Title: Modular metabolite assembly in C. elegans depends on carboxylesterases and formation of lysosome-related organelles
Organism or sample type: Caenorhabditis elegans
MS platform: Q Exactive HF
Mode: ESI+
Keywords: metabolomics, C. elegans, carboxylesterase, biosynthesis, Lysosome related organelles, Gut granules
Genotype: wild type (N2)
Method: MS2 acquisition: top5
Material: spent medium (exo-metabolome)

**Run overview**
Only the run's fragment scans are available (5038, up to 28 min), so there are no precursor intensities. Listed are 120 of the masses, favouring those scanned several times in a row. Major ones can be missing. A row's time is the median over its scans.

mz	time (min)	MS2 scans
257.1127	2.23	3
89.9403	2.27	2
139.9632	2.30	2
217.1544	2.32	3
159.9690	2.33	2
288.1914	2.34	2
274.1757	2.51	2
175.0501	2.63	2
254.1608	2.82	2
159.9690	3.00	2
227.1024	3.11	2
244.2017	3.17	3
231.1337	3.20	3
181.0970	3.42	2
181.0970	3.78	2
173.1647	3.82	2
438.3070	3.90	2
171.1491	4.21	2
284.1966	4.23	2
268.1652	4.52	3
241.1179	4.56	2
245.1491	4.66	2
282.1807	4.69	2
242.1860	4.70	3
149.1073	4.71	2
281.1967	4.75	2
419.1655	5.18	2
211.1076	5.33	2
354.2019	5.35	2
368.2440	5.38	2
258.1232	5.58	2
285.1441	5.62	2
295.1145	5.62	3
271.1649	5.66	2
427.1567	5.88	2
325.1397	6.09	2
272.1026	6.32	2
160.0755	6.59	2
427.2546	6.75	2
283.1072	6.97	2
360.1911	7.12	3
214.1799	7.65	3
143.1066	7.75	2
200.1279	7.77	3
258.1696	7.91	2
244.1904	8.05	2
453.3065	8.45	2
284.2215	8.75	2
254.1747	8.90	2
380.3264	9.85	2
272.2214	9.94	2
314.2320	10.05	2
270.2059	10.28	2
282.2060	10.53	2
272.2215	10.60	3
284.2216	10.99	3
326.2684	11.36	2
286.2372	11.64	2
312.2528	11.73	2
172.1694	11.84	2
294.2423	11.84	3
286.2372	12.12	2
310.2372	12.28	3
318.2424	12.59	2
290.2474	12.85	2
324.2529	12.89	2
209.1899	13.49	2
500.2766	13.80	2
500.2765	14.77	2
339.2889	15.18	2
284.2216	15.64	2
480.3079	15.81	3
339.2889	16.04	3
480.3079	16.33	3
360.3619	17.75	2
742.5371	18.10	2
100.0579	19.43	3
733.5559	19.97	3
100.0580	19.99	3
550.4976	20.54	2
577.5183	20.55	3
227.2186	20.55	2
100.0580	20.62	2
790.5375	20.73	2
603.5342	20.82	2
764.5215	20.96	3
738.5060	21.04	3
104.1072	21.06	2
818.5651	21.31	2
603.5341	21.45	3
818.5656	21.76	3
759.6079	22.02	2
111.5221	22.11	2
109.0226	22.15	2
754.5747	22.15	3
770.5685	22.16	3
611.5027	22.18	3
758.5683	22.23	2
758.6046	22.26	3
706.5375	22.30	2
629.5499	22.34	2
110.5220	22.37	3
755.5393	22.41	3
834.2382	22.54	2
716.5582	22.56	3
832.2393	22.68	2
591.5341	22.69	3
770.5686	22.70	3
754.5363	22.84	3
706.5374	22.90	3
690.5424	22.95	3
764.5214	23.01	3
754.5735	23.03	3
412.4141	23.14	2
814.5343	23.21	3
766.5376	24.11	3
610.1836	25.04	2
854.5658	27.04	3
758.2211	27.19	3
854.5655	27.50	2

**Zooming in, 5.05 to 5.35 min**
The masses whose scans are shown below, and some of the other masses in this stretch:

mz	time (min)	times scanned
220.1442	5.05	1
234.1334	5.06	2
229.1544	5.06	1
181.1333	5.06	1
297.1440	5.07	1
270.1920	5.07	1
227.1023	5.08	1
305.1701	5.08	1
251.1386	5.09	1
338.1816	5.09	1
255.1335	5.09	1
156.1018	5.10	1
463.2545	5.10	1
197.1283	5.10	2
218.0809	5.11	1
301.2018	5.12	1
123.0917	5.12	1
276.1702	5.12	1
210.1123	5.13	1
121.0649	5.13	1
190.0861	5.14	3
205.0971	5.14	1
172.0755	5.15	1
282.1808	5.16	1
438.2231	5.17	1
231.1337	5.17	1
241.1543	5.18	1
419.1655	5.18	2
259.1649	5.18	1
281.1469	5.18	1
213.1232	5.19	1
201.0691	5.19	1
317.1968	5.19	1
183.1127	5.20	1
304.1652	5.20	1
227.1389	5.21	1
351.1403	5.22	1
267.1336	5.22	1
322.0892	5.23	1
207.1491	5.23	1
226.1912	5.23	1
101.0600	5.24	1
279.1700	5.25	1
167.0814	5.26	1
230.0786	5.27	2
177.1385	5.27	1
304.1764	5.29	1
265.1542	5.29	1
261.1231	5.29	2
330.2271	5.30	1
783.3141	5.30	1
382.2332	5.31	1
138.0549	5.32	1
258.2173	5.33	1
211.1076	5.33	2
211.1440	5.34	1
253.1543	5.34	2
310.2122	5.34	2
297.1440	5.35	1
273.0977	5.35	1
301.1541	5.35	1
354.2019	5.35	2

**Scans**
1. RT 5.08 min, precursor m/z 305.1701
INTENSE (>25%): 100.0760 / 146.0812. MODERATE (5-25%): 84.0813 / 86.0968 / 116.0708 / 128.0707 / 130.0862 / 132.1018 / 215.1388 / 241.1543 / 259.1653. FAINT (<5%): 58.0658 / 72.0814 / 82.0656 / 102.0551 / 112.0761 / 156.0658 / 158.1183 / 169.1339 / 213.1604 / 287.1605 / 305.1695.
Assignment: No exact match. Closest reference: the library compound, CC(NC(C(=O)O)C(C)O)C(=O)O ([M+H]+ 192.0866), shifted by +113.0841 (+C6H11NO). So [M+H]+ of C13H24N2O6. The formula is firmer than the structure.
Peak formulas, by exact mass:
- 305.1695 C13H25N2O6+ (precursor)
- 287.1605 C13H23N2O5+
- 259.1653 C12H23N2O4+
- 215.1388 C10H19N2O3+
- 213.1604 C11H21N2O2+
- 169.1339 C9H17N2O+
- 156.0658 C7H10NO3+
- 146.0812 C6H12NO3+
- 128.0707 C6H10NO2+
- 102.0551 C4H8NO2+
- 100.0760 C5H10NO+
- 84.0813 C5H10N+
- 82.0656 C5H8N+

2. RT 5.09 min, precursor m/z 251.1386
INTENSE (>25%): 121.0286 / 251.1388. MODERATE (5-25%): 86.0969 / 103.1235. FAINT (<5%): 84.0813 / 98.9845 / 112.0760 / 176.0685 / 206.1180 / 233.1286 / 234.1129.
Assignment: Composition C13H19N2O3+; not identified further. Another ion of the same compound would help confirm this. (p = 0.93).
Peak formulas, by exact mass:
- 251.1388 C13H19N2O3+ (precursor)
- 121.0286 C7H5O2+
- 103.1235 C5H15N2+
- 86.0969 C5H12N+

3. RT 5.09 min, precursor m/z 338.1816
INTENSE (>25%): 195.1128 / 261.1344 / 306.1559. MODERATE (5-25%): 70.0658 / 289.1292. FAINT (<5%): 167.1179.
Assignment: Best ion formula, uncertain: C15H24N5O4+. This spectrum alone may not be enough to confirm it. (p = 0.67).
Candidates for C15H23N5O4 [M+H]+, with the chance of each:
- Kyotorphin, N=C(N)NCCCC(NC(=O)C(N)Cc1ccc(O)cc1)C(=O)O 21%
- Arginyltyrosine, N=C(N)NCCCC(N)C(=O)NC(Cc1ccc(O)cc1)C(=O)O 16%
- not listed 63%
Peak formulas, by exact mass:
- 261.1344 C13H17N4O2+
- 195.1128 C10H15N2O2+
- 70.0658 C4H8N+

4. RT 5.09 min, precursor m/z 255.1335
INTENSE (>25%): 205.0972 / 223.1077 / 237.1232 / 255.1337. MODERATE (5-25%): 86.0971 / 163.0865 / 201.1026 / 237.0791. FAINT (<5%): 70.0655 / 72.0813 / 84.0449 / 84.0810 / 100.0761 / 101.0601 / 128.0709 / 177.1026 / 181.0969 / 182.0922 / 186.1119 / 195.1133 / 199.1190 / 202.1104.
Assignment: C12H19N2O4+; most likely C12H18N2O4 as [M+H]+. No structure assigned. (p = 0.92).
Peak formulas, by exact mass:
- 255.1337 C12H19N2O4+ (precursor)
- 237.1232 C12H17N2O3+
- 223.1077 C11H15N2O3+
- 205.0972 C11H13N2O2+
- 201.1026 C12H13N2O+
- 181.0969 C9H13N2O2+
- 163.0865 C9H11N2O+
- 101.0601 C5H9O2+
- 86.0971 C5H12N+
- 84.0449 C4H6NO+

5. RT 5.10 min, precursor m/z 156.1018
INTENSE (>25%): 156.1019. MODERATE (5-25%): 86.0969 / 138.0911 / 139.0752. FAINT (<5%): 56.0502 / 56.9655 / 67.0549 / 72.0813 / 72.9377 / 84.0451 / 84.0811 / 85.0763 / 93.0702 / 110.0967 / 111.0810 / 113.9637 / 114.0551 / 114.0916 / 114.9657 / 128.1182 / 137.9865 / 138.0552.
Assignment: Composition C8H14NO2+; not identified further. (p = 0.98).
Peak formulas, by exact mass:
- 156.1019 C8H14NO2+ (precursor)
- 139.0752 C8H11O2+
- 138.0911 C8H12NO+
- 114.0916 C6H12NO+
- 114.0551 C5H8NO2+
- 111.0810 C7H11O+
- 110.0967 C7H12N+
- 93.0702 C7H9+
- 86.0969 C5H12N+
- 84.0811 C5H10N+
- 84.0451 C4H6NO+
- 72.0813 C4H10N+
- 67.0549 C5H7+
- 56.0502 C3H6N+

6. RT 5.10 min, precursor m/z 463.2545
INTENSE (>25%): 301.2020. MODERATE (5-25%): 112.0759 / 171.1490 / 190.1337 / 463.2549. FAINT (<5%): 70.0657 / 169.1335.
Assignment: Losses from the precursor: C6H10O5 to 301.2020. Small ions: 112.0759 C6H10NO+. No confident formula. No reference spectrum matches.

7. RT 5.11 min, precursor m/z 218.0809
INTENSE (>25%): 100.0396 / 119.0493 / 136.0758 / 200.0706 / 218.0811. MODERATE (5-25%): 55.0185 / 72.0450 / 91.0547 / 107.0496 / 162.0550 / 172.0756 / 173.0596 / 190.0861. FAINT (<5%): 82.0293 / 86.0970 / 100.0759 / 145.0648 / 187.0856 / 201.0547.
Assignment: Composition C12H12NO3+; not identified further. (p = 1.00).
Peak formulas, by exact mass:
- 218.0811 C12H12NO3+ (precursor)
- 200.0706 C12H10NO2+
- 190.0861 C11H12NO2+
- 173.0596 C11H9O2+
- 172.0756 C11H10NO+
- 162.0550 C9H8NO2+
- 136.0758 C8H10NO+
- 119.0493 C8H7O+
- 107.0496 C7H7O+
- 100.0396 C4H6NO2+
- 91.0547 C7H7+
- 72.0450 C3H6NO+
- 55.0185 C3H3O+

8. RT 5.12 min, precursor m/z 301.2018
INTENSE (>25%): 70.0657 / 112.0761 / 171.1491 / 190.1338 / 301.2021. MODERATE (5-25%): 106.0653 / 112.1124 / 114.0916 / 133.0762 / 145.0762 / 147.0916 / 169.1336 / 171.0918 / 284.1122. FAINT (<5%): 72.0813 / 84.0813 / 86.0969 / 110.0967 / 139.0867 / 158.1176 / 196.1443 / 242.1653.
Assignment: Small ions: 171.0918 C11H11N2+, 169.1336 C9H17N2O+, 147.0916 C9H11N2+, 145.0762 C9H9N2+, 139.0867 C7H11N2O+, 133.0762 C8H9N2+, 114.0916 C6H12NO+, 112.1124 C7H14N+, 112.0761 C6H10NO+, 110.0967 C7H12N+, 106.0653 C7H8N+, 86.0969 C5H12N+, 84.0813 C5H10N+, 72.0813 C4H10N+, 70.0657 C4H8N+. No confident formula. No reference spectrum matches.

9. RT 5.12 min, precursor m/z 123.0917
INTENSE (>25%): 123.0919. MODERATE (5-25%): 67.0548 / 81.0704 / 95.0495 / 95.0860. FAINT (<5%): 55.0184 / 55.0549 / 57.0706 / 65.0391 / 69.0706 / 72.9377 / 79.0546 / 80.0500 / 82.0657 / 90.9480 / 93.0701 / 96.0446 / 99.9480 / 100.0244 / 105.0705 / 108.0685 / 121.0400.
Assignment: Composition C7H11N2+; not identified further. (p = 1.00).
Peak formulas, by exact mass:
- 123.0919 C7H11N2+ (precursor)
- 82.0657 C5H8N+
- 81.0704 C6H9+
- 80.0500 C5H6N+
- 79.0546 C6H7+
- 67.0548 C5H7+
- 57.0706 C4H9+
- 55.0549 C4H7+

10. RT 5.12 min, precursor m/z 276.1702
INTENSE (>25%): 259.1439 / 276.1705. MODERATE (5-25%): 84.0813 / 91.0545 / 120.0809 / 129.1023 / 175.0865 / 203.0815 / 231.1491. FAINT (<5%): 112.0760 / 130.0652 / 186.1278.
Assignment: Composition C15H22N3O2+; not identified further. (p = 0.99).
Candidates for C15H21N3O2 [M+H]+, with the chance of each:
- 3-(4-aminobutyl)-6-benzylpiperazine-2,5-dione, NCCCCC1NC(=O)C(Cc2ccccc2)NC1=O 11%
- not listed 89%
Peak formulas, by exact mass:
- 276.1705 C15H22N3O2+ (precursor)
- 259.1439 C15H19N2O2+
- 231.1491 C14H19N2O+
- 203.0815 C11H11N2O2+
- 175.0865 C10H11N2O+
- 129.1023 C6H13N2O+
- 120.0809 C8H10N+
- 91.0545 C7H7+
- 84.0813 C5H10N+

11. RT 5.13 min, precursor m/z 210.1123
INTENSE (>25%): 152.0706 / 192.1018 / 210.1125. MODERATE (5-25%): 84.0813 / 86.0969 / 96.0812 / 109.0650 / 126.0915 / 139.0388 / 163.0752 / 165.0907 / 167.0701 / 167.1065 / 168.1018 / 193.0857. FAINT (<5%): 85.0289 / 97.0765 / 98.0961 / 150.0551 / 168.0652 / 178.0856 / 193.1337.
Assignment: C11H16NO3+; most likely C11H15NO3 as [M+H]+. No structure assigned. (p = 0.92). Class: Pyrans.
Peak formulas, by exact mass:
- 210.1125 C11H16NO3+ (precursor)
- 193.0857 C11H13O3+
- 192.1018 C11H14NO2+
- 168.1018 C9H14NO2+
- 167.1065 C10H15O2+
- 167.0701 C9H11O3+
- 165.0907 C10H13O2+
- 163.0752 C10H11O2+
- 152.0706 C8H10NO2+
- 150.0551 C8H8NO2+
- 139.0388 C7H7O3+
- 126.0915 C7H12NO+
- 109.0650 C7H9O+
- 96.0812 C6H10N+
- 86.0969 C5H12N+
- 85.0289 C4H5O2+
- 84.0813 C5H10N+

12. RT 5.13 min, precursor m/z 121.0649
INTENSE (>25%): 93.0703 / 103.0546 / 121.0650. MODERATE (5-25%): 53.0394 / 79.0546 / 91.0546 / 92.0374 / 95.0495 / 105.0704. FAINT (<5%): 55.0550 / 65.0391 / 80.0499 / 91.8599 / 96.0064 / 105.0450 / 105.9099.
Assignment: Composition C8H9O+; not identified further. (p = 1.00). Class: Benzene and substituted derivatives.
Peak formulas, by exact mass:
- 121.0650 C8H9O+ (precursor)
- 103.0546 C8H7+
- 95.0495 C6H7O+
- 93.0703 C7H9+
- 91.0546 C7H7+
- 79.0546 C6H7+
- 65.0391 C5H5+
- 55.0550 C4H7+
- 53.0394 C4H5+

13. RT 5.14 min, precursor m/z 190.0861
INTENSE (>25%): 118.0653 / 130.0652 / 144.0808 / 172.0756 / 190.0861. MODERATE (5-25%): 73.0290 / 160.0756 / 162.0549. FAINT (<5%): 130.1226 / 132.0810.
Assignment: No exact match. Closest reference: Indolelactic acid, O=C(O)C(O)Cc1c[nH]c2ccccc12 ([M+H]+ 206.0812), shifted by -15.9949 (-O). Likely C11H11NO2, observed as [M+H]+. The formula is firmer than the structure.
Peak formulas, by exact mass:
- 190.0861 C11H12NO2+ (precursor)
- 172.0756 C11H10NO+
- 160.0756 C10H10NO+
- 144.0808 C10H10N+
- 132.0810 C9H10N+
- 130.0652 C9H8N+
- 118.0653 C8H8N+

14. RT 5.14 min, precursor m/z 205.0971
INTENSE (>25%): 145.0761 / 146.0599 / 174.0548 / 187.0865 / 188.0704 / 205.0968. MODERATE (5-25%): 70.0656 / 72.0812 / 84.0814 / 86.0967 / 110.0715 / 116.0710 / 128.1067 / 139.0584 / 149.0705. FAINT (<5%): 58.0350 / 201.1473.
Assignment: Composition C11H13N2O2+; not identified further. (p = 1.00). Class: Indoles and derivatives.
Candidates for C11H12N2O2 [M+H]+, with the chance of each:
- Tryptophan, NC(Cc1c[nH]c2ccccc12)C(=O)O 21%
- 2-(5-hydroxy-1H-indol-3-yl)-N-methylacetamide, CNC(=O)Cc1c[nH]c2ccc(O)cc12 3%
- not listed 76%
Peak formulas, by exact mass:
- 205.0968 C11H13N2O2+ (precursor)
- 188.0704 C11H10NO2+
- 187.0865 C11H11N2O+
- 174.0548 C10H8NO2+
- 149.0705 C8H9N2O+
- 146.0599 C9H8NO+
- 145.0761 C9H9N2+
- 116.0710 C5H10NO2+
- 84.0814 C5H10N+
- 70.0656 C4H8N+

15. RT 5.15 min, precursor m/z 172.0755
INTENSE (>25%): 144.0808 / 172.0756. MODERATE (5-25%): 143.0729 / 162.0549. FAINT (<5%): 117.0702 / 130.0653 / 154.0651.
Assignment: Composition C11H10NO+; not identified further. May be an in-source fragment. (p = 1.00).
Peak formulas, by exact mass:
- 172.0756 C11H10NO+ (precursor)
- 144.0808 C10H10N+

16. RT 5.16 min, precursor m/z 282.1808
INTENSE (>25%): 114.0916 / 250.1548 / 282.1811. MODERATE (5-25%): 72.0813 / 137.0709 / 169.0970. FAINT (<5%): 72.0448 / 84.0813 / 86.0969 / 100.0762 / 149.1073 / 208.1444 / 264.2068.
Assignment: C14H24N3O3+; most likely C14H23N3O3 as [M+H]+. No structure assigned. (p = 0.79).
Peak formulas, by exact mass:
- 282.1811 C14H24N3O3+ (precursor)
- 250.1548 C13H20N3O2+
- 208.1444 C11H18N3O+
- 169.0970 C8H13N2O2+
- 149.1073 C9H13N2+
- 137.0709 C7H9N2O+
- 114.0916 C6H12NO+
- 72.0813 C4H10N+
- 72.0448 C3H6NO+

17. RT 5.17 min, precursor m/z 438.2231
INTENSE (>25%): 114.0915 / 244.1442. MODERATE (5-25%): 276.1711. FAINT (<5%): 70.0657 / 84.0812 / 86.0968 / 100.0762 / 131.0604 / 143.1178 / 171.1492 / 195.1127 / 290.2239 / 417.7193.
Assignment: Losses from the precursor: C6H10O5 to 276.1711. Small ions: 114.0915 C6H12NO+. No confident formula. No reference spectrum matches.

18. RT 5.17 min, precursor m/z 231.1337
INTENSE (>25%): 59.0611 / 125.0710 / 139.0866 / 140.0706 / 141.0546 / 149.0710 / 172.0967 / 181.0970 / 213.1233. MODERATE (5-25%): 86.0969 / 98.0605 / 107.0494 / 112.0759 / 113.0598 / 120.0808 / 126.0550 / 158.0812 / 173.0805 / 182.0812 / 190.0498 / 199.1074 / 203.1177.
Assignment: Composition C10H19N2O4+; not identified further. (p = 0.96).
Peak formulas, by exact mass:
- 213.1233 C10H17N2O3+
- 199.1074 C9H15N2O3+
- 182.0812 C9H12NO3+
- 181.0970 C9H13N2O2+
- 173.0805 C8H13O4+
- 172.0967 C8H14NO3+
- 158.0812 C7H12NO3+
- 149.0710 C8H9N2O+
- 141.0546 C7H9O3+
- 140.0706 C7H10NO2+
- 139.0866 C7H11N2O+
- 126.0550 C6H8NO2+
- 125.0710 C6H9N2O+
- 120.0808 C8H10N+
- 113.0598 C6H9O2+
- 112.0759 C6H10NO+
- 107.0494 C7H7O+
- 98.0605 C5H8NO+
- 86.0969 C5H12N+
- 59.0611 C2H7N2+

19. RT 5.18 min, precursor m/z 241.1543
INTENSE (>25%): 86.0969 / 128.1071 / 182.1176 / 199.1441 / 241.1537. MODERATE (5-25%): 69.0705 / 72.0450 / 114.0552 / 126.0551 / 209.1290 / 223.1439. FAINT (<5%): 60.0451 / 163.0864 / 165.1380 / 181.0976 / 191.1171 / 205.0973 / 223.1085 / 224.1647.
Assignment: Composition C12H21N2O3+; not identified further. (p = 0.99).
Peak formulas, by exact mass:
- 241.1537 C12H21N2O3+ (precursor)
- 223.1439 C12H19N2O2+
- 209.1290 C11H17N2O2+
- 199.1441 C10H19N2O2+
- 182.1176 C10H16NO2+
- 128.1071 C7H14NO+
- 126.0551 C6H8NO2+
- 114.0552 C5H8NO2+
- 86.0969 C5H12N+
- 72.0450 C3H6NO+
- 69.0705 C5H9+
- 60.0451 C2H6NO+

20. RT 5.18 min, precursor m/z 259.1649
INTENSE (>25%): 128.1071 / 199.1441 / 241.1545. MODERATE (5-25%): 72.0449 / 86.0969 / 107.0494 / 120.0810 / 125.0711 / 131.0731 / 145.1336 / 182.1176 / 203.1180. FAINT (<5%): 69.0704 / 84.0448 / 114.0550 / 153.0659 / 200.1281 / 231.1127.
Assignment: C12H23N2O4+; most likely C12H22N2O4 as [M+H]+. No structure assigned. (p = 0.94).
Candidates for C12H22N2O4 [M+H]+, with the chance of each:
- CC(=O)NCCCCCNC(=O)CCCC(=O)O (in silico) 17%
- not listed 83%
Peak formulas, by exact mass:
- 241.1545 C12H21N2O3+
- 199.1441 C10H19N2O2+
- 182.1176 C10H16NO2+
- 145.1336 C7H17N2O+
- 128.1071 C7H14NO+
- 125.0711 C6H9N2O+
- 120.0810 C8H10N+
- 107.0494 C7H7O+
- 86.0969 C5H12N+
- 72.0449 C3H6NO+

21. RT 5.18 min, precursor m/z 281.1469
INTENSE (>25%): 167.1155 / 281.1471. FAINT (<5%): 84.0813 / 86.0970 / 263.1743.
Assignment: Elutes with scan 20, and the two masses fit one molecule, C12H22N2O4, as [M+H]+ there and [M+Na]+ here. The ion is then C12H22N2NaO4+.
Candidates for C12H22N2O4 [M+Na]+, with the chance of each:
- CC(=O)NCCCCCNC(=O)CCCC(=O)O (in silico) 24%
- not listed 76%
Peak formulas, by exact mass:
- 281.1471 C12H22N2NaO4+ (precursor)
- 167.1155 C7H16N2NaO+

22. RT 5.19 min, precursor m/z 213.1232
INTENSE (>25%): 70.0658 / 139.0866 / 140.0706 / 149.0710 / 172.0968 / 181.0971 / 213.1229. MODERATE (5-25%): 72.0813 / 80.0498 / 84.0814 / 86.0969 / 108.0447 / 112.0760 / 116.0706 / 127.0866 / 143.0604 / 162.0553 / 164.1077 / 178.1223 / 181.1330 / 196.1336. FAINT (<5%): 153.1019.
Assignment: Composition C10H17N2O3+; not identified further. (p = 0.99).
Peak formulas, by exact mass:
- 213.1229 C10H17N2O3+ (precursor)
- 181.0971 C9H13N2O2+
- 172.0968 C8H14NO3+
- 153.1019 C8H13N2O+
- 149.0710 C8H9N2O+
- 143.0604 C9H7N2+
- 140.0706 C7H10NO2+
- 139.0866 C7H11N2O+
- 127.0866 C6H11N2O+
- 116.0706 C5H10NO2+
- 112.0760 C6H10NO+
- 108.0447 C6H6NO+
- 86.0969 C5H12N+
- 84.0814 C5H10N+
- 80.0498 C5H6N+
- 72.0813 C4H10N+
- 70.0658 C4H8N+

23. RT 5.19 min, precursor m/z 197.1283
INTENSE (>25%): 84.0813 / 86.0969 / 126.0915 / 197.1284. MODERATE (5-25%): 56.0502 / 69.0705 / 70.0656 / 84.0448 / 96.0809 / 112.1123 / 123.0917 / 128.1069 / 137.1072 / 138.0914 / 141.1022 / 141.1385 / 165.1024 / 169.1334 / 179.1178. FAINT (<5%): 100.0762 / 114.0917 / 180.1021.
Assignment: Composition C10H17N2O2+; not identified further. (p = 0.99).
Peak formulas, by exact mass:
- 197.1284 C10H17N2O2+ (precursor)
- 180.1021 C10H14NO2+
- 179.1178 C10H15N2O+
- 169.1334 C9H17N2O+
- 165.1024 C9H13N2O+
- 141.1385 C8H17N2+
- 141.1022 C7H13N2O+
- 138.0914 C8H12NO+
- 137.1072 C8H13N2+
- 128.1069 C7H14NO+
- 126.0915 C7H12NO+
- 123.0917 C7H11N2+
- 114.0917 C6H12NO+
- 112.1123 C7H14N+
- 100.0762 C5H10NO+
- 96.0809 C6H10N+
- 86.0969 C5H12N+
- 84.0813 C5H10N+
- 84.0448 C4H6NO+
- 70.0656 C4H8N+
- 69.0705 C5H9+
- 56.0502 C3H6N+

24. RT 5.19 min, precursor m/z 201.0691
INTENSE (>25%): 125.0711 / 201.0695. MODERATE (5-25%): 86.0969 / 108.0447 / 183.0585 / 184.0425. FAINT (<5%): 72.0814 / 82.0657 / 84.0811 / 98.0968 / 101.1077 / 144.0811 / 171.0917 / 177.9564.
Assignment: Composition C8H13N2O2S+; not identified further. (p = 0.99).
Peak formulas, by exact mass:
- 201.0695 C8H13N2O2S+ (precursor)
- 184.0425 C8H10NO2S+
- 183.0585 C8H11N2OS+
- 125.0711 C6H9N2O+
- 108.0447 C6H6NO+
- 101.1077 C5H13N2+
- 86.0969 C5H12N+

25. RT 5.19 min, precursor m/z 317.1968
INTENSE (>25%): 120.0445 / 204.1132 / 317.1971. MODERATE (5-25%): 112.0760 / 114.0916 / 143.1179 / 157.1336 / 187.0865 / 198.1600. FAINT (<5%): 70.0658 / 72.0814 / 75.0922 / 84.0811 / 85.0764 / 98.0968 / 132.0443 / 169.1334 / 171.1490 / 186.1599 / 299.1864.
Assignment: Best ion formula, uncertain: C17H25N4O2+. (p = 0.51).
Candidates for C17H24N4O2 [M+H]+, with the chance of each:
- CC(=O)NCCCCN1CCCN2C(=O)c3ccccc3NC12 (in silico) 16%
- not listed 84%
Peak formulas, by exact mass:
- 317.1971 C17H25N4O2+ (precursor)
- 204.1132 C11H14N3O+
- 198.1600 C10H20N3O+
- 187.0865 C11H11N2O+
- 186.1599 C9H20N3O+
- 171.1490 C9H19N2O+
- 169.1334 C9H17N2O+
- 157.1336 C8H17N2O+
- 143.1179 C7H15N2O+
- 132.0443 C8H6NO+
- 120.0445 C7H6NO+
- 114.0916 C6H12NO+
- 112.0760 C6H10NO+
- 84.0811 C5H10N+
- 72.0814 C4H10N+
- 70.0658 C4H8N+

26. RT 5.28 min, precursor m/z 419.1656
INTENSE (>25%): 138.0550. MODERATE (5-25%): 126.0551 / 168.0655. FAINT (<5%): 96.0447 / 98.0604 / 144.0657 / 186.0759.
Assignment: Small ions: 138.0550 C7H8NO2+, 126.0551 C6H8NO2+. No confident formula. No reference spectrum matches.

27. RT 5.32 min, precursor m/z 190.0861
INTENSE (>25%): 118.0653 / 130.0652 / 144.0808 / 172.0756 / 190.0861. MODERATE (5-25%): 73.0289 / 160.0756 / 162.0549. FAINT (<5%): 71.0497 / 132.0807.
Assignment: C11H12NO2+; most likely C11H11NO2 as [M+H]+. No structure assigned. (p = 0.91). Class: Indoles and derivatives.
Candidates for C11H11NO2 [M+H]+, with the chance of each:
- 2-hydroxy-3-(1H-indol-3-yl)propanal, O=CC(O)Cc1c[nH]c2ccccc12 16%
- 2-hydroxy-3-(1H-indol-2-yl)propanal, O=CC(O)Cc1cc2ccccc2[nH]1 5%
- not listed 79%
Peak formulas, by exact mass:
- 190.0861 C11H12NO2+ (precursor)
- 172.0756 C11H10NO+
- 162.0549 C9H8NO2+
- 160.0756 C10H10NO+
- 144.0808 C10H10N+
- 130.0652 C9H8N+
- 118.0653 C8H8N+
- 73.0289 C3H5O2+

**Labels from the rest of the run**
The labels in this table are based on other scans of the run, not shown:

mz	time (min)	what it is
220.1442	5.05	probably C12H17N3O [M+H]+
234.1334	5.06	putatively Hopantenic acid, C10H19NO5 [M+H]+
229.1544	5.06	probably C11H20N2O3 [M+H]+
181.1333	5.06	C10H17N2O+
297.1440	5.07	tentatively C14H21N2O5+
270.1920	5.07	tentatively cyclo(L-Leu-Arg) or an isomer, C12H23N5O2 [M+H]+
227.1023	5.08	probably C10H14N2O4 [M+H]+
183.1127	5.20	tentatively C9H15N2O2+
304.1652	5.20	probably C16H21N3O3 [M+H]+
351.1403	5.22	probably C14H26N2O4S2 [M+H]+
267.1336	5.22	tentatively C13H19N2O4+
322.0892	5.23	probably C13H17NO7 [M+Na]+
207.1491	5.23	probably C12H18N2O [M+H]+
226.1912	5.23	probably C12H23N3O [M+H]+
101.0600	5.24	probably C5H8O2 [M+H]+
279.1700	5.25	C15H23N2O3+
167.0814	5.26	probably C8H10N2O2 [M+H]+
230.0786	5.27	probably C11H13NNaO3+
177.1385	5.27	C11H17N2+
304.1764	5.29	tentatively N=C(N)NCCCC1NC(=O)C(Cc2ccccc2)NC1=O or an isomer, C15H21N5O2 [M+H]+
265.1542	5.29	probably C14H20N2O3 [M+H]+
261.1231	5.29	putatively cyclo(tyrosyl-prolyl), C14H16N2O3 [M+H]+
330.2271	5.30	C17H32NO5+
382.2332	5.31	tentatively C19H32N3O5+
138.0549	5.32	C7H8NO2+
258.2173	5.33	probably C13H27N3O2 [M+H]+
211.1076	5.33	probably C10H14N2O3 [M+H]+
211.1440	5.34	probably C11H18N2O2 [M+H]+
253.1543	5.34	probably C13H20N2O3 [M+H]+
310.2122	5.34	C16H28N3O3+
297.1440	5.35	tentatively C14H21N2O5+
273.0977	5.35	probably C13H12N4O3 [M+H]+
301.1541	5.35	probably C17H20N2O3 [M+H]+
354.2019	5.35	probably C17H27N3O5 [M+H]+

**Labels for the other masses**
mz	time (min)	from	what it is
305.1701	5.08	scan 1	probably C13H24N2O6 [M+H]+
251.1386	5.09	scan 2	probably C13H19N2O3+
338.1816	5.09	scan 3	tentatively C15H24N5O4+
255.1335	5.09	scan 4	probably C12H18N2O4 [M+H]+
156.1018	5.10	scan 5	C8H14NO2+
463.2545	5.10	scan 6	unassigned
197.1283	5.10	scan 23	C10H17N2O2+
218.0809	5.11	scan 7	C12H12NO3+
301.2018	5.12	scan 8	unassigned
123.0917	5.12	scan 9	C7H11N2+
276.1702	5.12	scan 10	C15H22N3O2+
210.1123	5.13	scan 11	probably C11H15NO3 [M+H]+
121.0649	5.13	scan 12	C8H9O+
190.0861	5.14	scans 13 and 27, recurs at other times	probably C11H11NO2 [M+H]+ (perhaps background, or a peak's tail)
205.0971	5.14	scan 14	C11H13N2O2+
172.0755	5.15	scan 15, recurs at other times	C11H10NO+ (perhaps background, or a peak's tail)
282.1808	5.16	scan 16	probably C14H23N3O3 [M+H]+
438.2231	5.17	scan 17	unassigned
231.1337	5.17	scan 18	C10H19N2O4+
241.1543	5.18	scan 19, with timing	probably [M+H-H2O]+ of the molecule that gives 259.1649 (C12H22N2O4)
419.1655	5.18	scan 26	unassigned
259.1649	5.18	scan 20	probably C12H22N2O4 [M+H]+
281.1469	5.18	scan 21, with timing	probably [M+Na]+ of the molecule that gives 259.1649 (C12H22N2O4)
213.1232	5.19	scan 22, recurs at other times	C10H17N2O3+ (perhaps background, or a peak's tail)
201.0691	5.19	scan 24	C8H13N2O2S+
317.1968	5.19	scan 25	tentatively C17H25N4O2+
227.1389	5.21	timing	probably [M+NH4]+ of the molecule that gives 210.1123 (C11H15NO3)
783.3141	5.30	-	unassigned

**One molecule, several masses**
- At 5.13 min, 2 masses probably come from one molecule, C11H15NO3: 210.1123 [M+H]+ and 227.1389 [M+NH4]+.
- At 5.18 min, 3 masses probably come from one molecule, C12H22N2O4: 259.1649 [M+H]+, 281.1469 [M+Na]+ and 241.1543 [M+H-H2O]+.